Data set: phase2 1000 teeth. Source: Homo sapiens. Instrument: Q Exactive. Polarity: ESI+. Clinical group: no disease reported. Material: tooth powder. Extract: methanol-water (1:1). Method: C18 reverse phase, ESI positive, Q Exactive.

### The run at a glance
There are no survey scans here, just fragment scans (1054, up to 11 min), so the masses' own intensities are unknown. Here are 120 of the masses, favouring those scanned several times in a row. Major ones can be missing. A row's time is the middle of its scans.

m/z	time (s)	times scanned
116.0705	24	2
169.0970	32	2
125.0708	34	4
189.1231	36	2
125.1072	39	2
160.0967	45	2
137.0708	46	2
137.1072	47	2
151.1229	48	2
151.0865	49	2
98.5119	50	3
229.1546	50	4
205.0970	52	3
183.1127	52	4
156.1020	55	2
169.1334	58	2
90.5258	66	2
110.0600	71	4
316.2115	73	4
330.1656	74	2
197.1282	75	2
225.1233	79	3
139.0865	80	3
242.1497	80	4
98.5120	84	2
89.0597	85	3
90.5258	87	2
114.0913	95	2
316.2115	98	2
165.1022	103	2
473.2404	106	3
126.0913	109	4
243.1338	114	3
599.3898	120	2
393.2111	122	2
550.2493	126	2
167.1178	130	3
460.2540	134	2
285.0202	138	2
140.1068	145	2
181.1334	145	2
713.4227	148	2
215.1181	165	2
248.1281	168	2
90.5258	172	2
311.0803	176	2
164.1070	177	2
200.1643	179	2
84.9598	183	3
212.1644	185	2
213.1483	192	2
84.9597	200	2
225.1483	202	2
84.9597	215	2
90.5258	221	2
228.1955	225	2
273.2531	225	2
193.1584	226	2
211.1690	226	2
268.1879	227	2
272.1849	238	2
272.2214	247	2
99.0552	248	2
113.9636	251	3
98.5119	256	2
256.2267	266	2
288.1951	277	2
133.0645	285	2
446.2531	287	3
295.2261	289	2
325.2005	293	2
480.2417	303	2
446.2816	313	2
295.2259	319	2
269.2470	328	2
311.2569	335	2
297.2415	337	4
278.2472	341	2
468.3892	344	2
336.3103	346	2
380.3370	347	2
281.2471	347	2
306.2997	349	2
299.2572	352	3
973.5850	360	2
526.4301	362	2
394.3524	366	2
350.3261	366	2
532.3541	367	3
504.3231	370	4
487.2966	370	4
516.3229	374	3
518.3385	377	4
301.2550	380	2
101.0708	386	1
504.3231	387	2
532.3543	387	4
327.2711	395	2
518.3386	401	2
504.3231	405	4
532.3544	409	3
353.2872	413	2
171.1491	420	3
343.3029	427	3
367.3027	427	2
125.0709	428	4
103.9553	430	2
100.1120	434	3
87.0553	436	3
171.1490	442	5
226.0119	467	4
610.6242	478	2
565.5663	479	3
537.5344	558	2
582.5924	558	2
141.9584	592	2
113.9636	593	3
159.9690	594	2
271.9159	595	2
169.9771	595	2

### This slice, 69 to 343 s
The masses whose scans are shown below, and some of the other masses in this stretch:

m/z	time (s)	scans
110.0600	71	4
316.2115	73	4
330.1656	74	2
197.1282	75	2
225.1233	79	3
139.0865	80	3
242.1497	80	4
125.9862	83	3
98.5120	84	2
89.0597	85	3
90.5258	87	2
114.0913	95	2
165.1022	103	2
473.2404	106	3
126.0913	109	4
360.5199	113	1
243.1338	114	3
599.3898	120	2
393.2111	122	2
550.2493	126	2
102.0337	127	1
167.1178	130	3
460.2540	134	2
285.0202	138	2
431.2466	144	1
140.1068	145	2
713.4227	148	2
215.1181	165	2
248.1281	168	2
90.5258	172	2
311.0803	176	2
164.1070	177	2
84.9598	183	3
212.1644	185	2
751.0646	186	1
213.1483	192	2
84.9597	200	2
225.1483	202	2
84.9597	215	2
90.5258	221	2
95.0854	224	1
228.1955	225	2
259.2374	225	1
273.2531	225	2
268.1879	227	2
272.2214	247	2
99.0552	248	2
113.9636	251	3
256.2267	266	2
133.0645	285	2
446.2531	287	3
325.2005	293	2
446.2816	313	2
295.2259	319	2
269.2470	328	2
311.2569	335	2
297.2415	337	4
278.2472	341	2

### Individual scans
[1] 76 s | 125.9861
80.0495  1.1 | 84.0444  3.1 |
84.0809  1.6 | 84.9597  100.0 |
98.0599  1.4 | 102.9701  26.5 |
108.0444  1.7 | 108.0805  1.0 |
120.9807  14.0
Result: Reads as calcium adduct ion (CaC3H4NO2+). Estimated probability 0.65.

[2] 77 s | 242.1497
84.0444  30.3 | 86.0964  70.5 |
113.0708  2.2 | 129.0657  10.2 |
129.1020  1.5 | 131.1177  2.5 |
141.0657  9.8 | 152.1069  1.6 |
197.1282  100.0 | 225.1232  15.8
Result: [M+H]+ of C11H19N3O3; a weak lead is CC(C)CC1NC(=O)C(CCC(N)=O)NC1=O or something close to it. Estimated probability 0.63. Likely class: Carboxylic acids and derivatives.
Annotated peaks:
84.0444 C4H6NO+
86.0964 C5H12N+
129.0657 C5H9N2O2+
141.0657 C6H9N2O2+
197.1282 C10H17N2O2+ (loss of CH3NO)
225.1232 C11H17N2O3+ (loss of NH3)

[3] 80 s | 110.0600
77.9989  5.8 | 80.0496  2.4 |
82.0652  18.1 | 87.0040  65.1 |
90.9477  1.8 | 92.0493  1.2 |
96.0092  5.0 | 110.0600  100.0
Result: Tentative composition C6H8NO+.

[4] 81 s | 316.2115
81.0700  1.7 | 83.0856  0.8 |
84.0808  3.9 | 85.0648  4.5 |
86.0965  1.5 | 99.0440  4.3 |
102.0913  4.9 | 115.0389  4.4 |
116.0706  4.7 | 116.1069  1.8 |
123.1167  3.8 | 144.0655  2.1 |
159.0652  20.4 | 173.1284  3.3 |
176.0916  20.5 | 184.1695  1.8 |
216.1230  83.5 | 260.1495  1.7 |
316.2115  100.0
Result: Tentatively COC(=O)CCC(=O)OCCN1C(C)(C)CC(O)CC1(C)C (C16H29NO5, [M+H]+). Estimated probability 0.66.
Annotated peaks:
84.0808 C5H10N+
85.0648 C5H9O+
99.0440 C5H7O2+
102.0913 C5H12NO+
115.0389 C5H7O3+
116.0706 C5H10NO2+
123.1167 C9H15+
159.0652 C7H11O4+
176.0916 C7H14NO4+
216.1230 C10H18NO4+
316.2115 C16H30NO5+ (precursor)
Chance of each structure for C16H29NO5 [M+H]+:
COC(=O)CCC(=O)OCCN1C(C)(C)CC(O)CC1(C)C (0.66)
C=C(CC(=O)OC)OOCCN1C(C)(C)CC(O)CC1(C)C (0.06)
COC(=O)CCC(=O)OCCN1C(C)(C)CCC(O)C1(C)C (0.03)
other (0.25)

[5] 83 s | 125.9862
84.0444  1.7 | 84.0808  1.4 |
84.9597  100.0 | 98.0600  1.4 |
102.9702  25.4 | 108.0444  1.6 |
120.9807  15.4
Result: Reads as calcium adduct ion (CaC3H4NO2+). Estimated probability 0.65.

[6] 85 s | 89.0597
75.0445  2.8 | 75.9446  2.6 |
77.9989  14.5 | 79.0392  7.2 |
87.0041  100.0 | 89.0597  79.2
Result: The ion is C4H9O2+. This scan alone may not settle the call.

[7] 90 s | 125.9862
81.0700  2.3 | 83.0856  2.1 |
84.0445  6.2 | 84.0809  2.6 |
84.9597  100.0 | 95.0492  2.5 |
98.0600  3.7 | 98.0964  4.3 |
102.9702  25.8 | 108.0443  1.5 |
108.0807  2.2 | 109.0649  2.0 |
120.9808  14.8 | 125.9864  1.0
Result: Reads as calcium adduct ion (CaC3H4NO2+). Estimated probability 0.65.

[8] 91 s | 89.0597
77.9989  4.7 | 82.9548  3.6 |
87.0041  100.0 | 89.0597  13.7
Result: Tentative composition C4H9O2+. This scan alone may not settle the call.

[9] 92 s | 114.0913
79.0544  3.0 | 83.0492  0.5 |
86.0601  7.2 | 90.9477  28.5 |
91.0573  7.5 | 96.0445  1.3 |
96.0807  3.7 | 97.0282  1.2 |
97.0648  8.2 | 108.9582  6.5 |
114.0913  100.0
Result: The ion is C6H12NO+.

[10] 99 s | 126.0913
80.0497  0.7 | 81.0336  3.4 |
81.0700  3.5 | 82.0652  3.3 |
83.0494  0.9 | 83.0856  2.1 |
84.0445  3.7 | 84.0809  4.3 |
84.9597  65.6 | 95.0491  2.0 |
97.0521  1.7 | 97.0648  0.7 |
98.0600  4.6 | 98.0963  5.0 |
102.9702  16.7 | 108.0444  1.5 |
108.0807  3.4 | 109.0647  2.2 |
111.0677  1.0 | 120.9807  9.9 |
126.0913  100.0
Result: The ion is C7H12NO+.

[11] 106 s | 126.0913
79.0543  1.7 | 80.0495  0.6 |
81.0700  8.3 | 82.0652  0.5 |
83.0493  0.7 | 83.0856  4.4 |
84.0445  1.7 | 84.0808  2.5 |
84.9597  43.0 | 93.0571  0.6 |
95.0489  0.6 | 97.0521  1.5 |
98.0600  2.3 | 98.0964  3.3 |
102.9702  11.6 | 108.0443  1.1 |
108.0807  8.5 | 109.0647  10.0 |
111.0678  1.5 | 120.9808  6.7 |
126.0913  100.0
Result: Ion C7H12NO+, likely [M+H]+ of C7H11NO; structure open.

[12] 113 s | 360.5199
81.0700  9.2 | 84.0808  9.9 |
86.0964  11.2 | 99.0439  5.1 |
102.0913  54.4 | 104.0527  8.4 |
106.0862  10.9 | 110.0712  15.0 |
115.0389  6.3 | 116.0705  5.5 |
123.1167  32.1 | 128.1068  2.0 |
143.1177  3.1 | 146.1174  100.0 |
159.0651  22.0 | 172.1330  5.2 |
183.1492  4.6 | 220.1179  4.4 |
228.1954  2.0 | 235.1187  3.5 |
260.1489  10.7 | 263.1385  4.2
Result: Small ions: 146.1174 C7H16NO2+, 123.1167 C9H15+, 116.0705 C5H10NO2+, 115.0389 C5H7O3+, 110.0712 C5H8N3+, 106.0862 C4H12NO2+, 102.0913 C5H12NO+, 99.0439 C5H7O2+, 86.0964 C5H12N+, 84.0808 C5H10N+, 81.0700 C6H9+. Possible markers: 110.0712 (histidine immonium). Formula: undetermined. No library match.

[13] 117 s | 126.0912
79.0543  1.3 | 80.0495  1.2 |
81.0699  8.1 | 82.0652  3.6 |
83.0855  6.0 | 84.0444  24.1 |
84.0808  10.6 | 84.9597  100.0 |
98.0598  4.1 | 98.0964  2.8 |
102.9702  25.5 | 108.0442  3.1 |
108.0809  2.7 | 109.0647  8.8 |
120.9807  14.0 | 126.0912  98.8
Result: The ion is C7H12NO+. Some main peaks are unassigned, so the spectrum may be mixed.

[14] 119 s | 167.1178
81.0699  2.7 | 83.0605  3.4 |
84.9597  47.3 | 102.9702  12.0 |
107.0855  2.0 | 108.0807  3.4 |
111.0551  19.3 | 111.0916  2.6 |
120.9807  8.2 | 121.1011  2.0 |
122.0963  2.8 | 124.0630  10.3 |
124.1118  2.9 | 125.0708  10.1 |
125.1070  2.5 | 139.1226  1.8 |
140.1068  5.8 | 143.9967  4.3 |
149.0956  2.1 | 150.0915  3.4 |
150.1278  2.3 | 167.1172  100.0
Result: Tentative composition C9H15N2O+.

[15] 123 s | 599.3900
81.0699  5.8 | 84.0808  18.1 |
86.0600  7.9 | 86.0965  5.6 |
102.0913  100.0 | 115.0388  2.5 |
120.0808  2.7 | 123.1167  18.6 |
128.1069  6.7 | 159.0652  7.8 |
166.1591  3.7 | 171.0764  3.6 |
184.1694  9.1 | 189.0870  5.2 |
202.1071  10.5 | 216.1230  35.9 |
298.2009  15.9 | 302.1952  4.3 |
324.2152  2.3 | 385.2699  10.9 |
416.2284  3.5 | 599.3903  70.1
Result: Small ions: 159.0652 C7H11O4+, 128.1069 C7H14NO+, 123.1167 C9H15+, 102.0913 C5H12NO+, 86.0965 C5H12N+, 86.0600 C4H8NO+, 84.0808 C5H10N+, 81.0699 C6H9+. Possible markers: 84.0808 (lysine or pipecolate immonium). Ranked ion formulas (unconfirmed): C31H55N2O9+, score 0.49. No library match.

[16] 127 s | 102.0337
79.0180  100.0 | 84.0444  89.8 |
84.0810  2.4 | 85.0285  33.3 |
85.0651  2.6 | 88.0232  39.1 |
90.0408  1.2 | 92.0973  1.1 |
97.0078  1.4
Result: Formula: undetermined. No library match.

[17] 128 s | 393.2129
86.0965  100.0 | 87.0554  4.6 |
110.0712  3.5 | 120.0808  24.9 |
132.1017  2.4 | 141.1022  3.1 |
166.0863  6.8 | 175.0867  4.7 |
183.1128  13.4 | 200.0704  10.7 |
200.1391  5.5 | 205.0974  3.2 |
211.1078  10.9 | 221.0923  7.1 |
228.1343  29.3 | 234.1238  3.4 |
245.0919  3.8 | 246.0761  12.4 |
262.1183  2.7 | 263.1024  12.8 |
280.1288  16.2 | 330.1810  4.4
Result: [M+H]+ of C19H28N4O5; a weak lead is Leu-Asn-Phe, CC(C)CC(N)C(=O)NC(CC(N)=O)C(=O)NC(Cc1ccccc1)C(=O)O or something close to it. Estimated probability 0.52. Likely class: Polypeptides.
Annotated peaks:
86.0965 C5H12N+
87.0554 C3H7N2O+
120.0808 C8H10N+
166.0863 C9H12NO2+
175.0867 C10H11N2O+
183.1128 C9H15N2O2+
200.0704 C12H10NO2+
200.1391 C9H18N3O2+
211.1078 C10H15N2O3+
221.0923 C11H13N2O3+
228.1343 C10H18N3O3+
246.0761 C13H12NO4+
263.1024 C13H15N2O4+
280.1288 C13H18N3O4+
330.1810 C18H24N3O3+ (loss of CH5NO2)
Chance of each structure for C19H28N4O5 [M+H]+:
Leu-Asn-Phe, CC(C)CC(N)C(=O)NC(CC(N)=O)C(=O)NC(Cc1ccccc1)C(=O)O (0.30)
Ile-Asn-Phe, CCC(C)C(N)C(=O)NC(CC(N)=O)C(=O)NC(Cc1ccccc1)C(=O)O (0.10)
other (0.60)

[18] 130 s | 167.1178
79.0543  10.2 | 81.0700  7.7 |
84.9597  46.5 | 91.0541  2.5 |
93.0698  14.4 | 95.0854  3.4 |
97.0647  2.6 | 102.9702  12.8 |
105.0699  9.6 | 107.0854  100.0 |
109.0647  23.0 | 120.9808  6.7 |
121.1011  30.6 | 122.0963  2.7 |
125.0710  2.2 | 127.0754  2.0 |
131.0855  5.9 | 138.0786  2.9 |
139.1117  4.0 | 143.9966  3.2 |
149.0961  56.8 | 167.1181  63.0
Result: Ion C9H15N2O+, likely [M+H]+ of C9H14N2O; structure open. Estimated probability 0.80.
Annotated peaks:
79.0543 C6H7+ (loss of C3H8N2O)
81.0700 C6H9+ (loss of C3H6N2O)
93.0698 C7H9+ (loss of C2H6N2O)
105.0699 C8H9+ (loss of CH6N2O)
107.0854 C8H11+ (loss of CH4N2O)
109.0647 C7H9O+ (loss of C2H6N2)
167.1181 C9H15N2O+ (precursor)

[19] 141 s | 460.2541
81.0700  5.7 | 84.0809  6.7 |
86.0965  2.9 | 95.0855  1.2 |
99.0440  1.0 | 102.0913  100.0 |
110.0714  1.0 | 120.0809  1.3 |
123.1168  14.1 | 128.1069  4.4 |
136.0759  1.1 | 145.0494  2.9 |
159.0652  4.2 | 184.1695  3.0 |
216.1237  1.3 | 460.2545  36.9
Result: Tentative composition C22H38NO9+. This scan alone may not settle the call. Estimated probability 0.76.
Annotated peaks:
81.0700 C6H9+
84.0809 C5H10N+
102.0913 C5H12NO+
123.1168 C9H15+
128.1069 C7H14NO+
159.0652 C7H11O4+
460.2545 C22H38NO9+ (precursor)

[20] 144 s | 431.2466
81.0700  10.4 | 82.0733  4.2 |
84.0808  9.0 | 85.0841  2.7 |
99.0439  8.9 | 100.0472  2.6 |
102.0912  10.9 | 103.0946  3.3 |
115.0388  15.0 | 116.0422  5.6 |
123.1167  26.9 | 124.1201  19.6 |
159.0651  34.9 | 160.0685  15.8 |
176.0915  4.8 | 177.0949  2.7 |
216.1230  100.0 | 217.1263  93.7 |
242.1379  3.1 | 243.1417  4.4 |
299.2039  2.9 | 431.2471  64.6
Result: Tentative composition C21H36NO8+. The selected precursor is its M+1 isotope peak. Estimated probability 0.85.

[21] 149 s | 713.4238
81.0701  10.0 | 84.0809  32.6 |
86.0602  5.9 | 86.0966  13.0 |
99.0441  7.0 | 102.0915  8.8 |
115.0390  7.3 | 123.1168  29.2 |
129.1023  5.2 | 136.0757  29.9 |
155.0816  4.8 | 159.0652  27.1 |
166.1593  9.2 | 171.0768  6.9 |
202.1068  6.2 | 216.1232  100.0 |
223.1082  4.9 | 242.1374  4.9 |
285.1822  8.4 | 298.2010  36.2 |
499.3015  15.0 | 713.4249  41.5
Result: Tentative composition C36H61N2O12+. Estimated probability 0.67.
Annotated peaks:
81.0701 C6H9+
84.0809 C5H10N+
86.0602 C4H8NO+
86.0966 C5H12N+
99.0441 C5H7O2+
102.0915 C5H12NO+
115.0390 C5H7O3+
123.1168 C9H15+
129.1023 C6H13N2O+
136.0757 C8H10NO+
155.0816 C7H11N2O2+
159.0652 C7H11O4+
166.1593 C11H20N+
171.0768 C7H11N2O3+
202.1068 C9H16NO4+
216.1232 C10H18NO4+
223.1082 C11H15N2O3+
298.2010 C16H28NO4+
499.3015 C25H43N2O8+
713.4249 C36H61N2O12+ (precursor)

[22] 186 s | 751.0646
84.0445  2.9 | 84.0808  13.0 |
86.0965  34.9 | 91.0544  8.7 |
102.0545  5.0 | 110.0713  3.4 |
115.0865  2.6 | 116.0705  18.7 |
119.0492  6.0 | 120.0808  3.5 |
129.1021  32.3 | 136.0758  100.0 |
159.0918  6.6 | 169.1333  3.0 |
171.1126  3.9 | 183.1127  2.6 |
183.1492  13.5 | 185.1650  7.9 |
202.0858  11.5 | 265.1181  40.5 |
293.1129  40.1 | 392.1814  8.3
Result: Small ions: 159.0918 C10H11N2+, 136.0758 C8H10NO+, 129.1021 C6H13N2O+, 116.0705 C5H10NO2+, 102.0545 C4H8NO2+, 91.0544 C7H7+, 86.0965 C5H12N+, 84.0808 C5H10N+. Possible markers: 136.0758 (tyrosine immonium), 86.0965 (leucine or isoleucine immonium). Formula: undetermined. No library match.

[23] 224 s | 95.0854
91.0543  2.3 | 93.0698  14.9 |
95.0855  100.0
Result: The ion is C7H11+.

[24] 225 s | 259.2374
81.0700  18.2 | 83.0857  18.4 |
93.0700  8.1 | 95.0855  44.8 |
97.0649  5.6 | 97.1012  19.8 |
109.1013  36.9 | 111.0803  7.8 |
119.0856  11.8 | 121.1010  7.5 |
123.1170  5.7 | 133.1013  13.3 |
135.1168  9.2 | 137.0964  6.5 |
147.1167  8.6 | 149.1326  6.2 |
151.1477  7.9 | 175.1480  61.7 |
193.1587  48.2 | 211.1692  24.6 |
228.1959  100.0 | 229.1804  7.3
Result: Precursor loses CH5N to 228.1959. Small ions: 151.1477 C11H19+, 97.1012 C7H13+, 83.0857 C6H11+. Ranked ion formulas (unconfirmed): C14H31N2O2+, score 0.13. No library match.

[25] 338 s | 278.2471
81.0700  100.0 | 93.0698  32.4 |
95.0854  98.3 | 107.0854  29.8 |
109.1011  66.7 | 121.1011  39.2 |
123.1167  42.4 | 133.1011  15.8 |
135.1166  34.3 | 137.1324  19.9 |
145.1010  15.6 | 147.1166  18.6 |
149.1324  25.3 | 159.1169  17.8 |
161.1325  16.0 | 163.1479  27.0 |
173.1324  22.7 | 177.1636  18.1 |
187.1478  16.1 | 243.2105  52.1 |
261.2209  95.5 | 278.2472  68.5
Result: The ion is C18H32NO+. Estimated probability 0.96.
Annotated peaks:
81.0700 C6H9+
93.0698 C7H9+
95.0854 C7H11+
107.0854 C8H11+
109.1011 C8H13+
121.1011 C9H13+
123.1167 C9H15+
133.1011 C10H13+
135.1166 C10H15+
137.1324 C10H17+
145.1010 C11H13+
147.1166 C11H15+
149.1324 C11H17+
161.1325 C12H17+
163.1479 C12H19+
177.1636 C13H21+
243.2105 C18H27+ (loss of H2O + NH3)
261.2209 C18H29O+ (loss of NH3)
278.2472 C18H32NO+ (precursor)

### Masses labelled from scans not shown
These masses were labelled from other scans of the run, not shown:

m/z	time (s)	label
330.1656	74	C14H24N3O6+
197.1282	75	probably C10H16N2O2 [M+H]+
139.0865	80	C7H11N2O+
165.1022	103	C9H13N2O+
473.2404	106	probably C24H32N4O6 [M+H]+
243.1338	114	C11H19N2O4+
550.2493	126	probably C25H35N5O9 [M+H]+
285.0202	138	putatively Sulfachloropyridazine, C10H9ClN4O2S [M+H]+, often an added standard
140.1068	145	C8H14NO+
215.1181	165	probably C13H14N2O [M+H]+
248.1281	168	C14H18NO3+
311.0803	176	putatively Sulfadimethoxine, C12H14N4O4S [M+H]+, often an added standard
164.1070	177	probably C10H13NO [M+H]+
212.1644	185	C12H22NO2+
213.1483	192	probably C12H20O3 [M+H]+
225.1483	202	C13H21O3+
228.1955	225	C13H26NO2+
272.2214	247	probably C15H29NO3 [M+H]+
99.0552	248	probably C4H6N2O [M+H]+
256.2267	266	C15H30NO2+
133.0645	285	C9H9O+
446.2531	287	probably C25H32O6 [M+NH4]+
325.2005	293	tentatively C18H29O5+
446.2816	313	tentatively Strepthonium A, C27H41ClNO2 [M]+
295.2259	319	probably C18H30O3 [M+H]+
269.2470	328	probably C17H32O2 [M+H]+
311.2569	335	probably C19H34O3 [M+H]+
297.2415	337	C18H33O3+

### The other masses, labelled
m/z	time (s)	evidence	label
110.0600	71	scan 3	tentatively C6H8NO+
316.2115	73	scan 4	tentatively COC(=O)CCC(=O)OCCN1C(C)(C)CC(O)CC1(C)C, C16H29NO5 [M+H]+, usually a lab contaminant
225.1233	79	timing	probably [M+H-NH3]+ of the molecule that gives 242.1497 (tentatively CC(C)CC1NC(=O)C(CCC(N)=O)NC1=O or an isomer)
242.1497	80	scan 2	tentatively CC(C)CC1NC(=O)C(CCC(N)=O)NC1=O or an isomer, C11H19N3O3 [M+H]+
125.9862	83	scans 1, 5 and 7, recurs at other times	probably a calcium adduct ion (perhaps background, or a peak's tail)
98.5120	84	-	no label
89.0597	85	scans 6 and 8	probably C4H9O2+
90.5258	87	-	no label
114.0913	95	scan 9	probably C6H12NO+
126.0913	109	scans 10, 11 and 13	probably C7H11NO [M+H]+
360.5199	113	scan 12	no label
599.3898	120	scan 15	no label
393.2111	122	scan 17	tentatively Leu-Asn-Phe or an isomer, C19H28N4O5 [M+H]+
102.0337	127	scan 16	no label
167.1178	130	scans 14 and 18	probably C9H14N2O [M+H]+
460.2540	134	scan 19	tentatively C22H38NO9+
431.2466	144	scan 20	perhaps an isotope peak of C21H36NO8+
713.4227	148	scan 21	tentatively C36H61N2O12+
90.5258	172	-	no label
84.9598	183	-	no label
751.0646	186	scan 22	no label
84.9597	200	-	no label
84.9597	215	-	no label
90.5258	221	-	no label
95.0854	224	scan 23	probably C7H11+
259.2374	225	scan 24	no label
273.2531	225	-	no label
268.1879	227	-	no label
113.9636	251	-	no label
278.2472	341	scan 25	C18H32NO+

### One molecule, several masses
- At 80 s, 2 masses probably come from one molecule, tentatively CC(C)CC1NC(=O)C(CCC(N)=O)NC1=O or an isomer (C11H19N3O3): 242.1497 [M+H]+ and 225.1233 [M+H-NH3]+.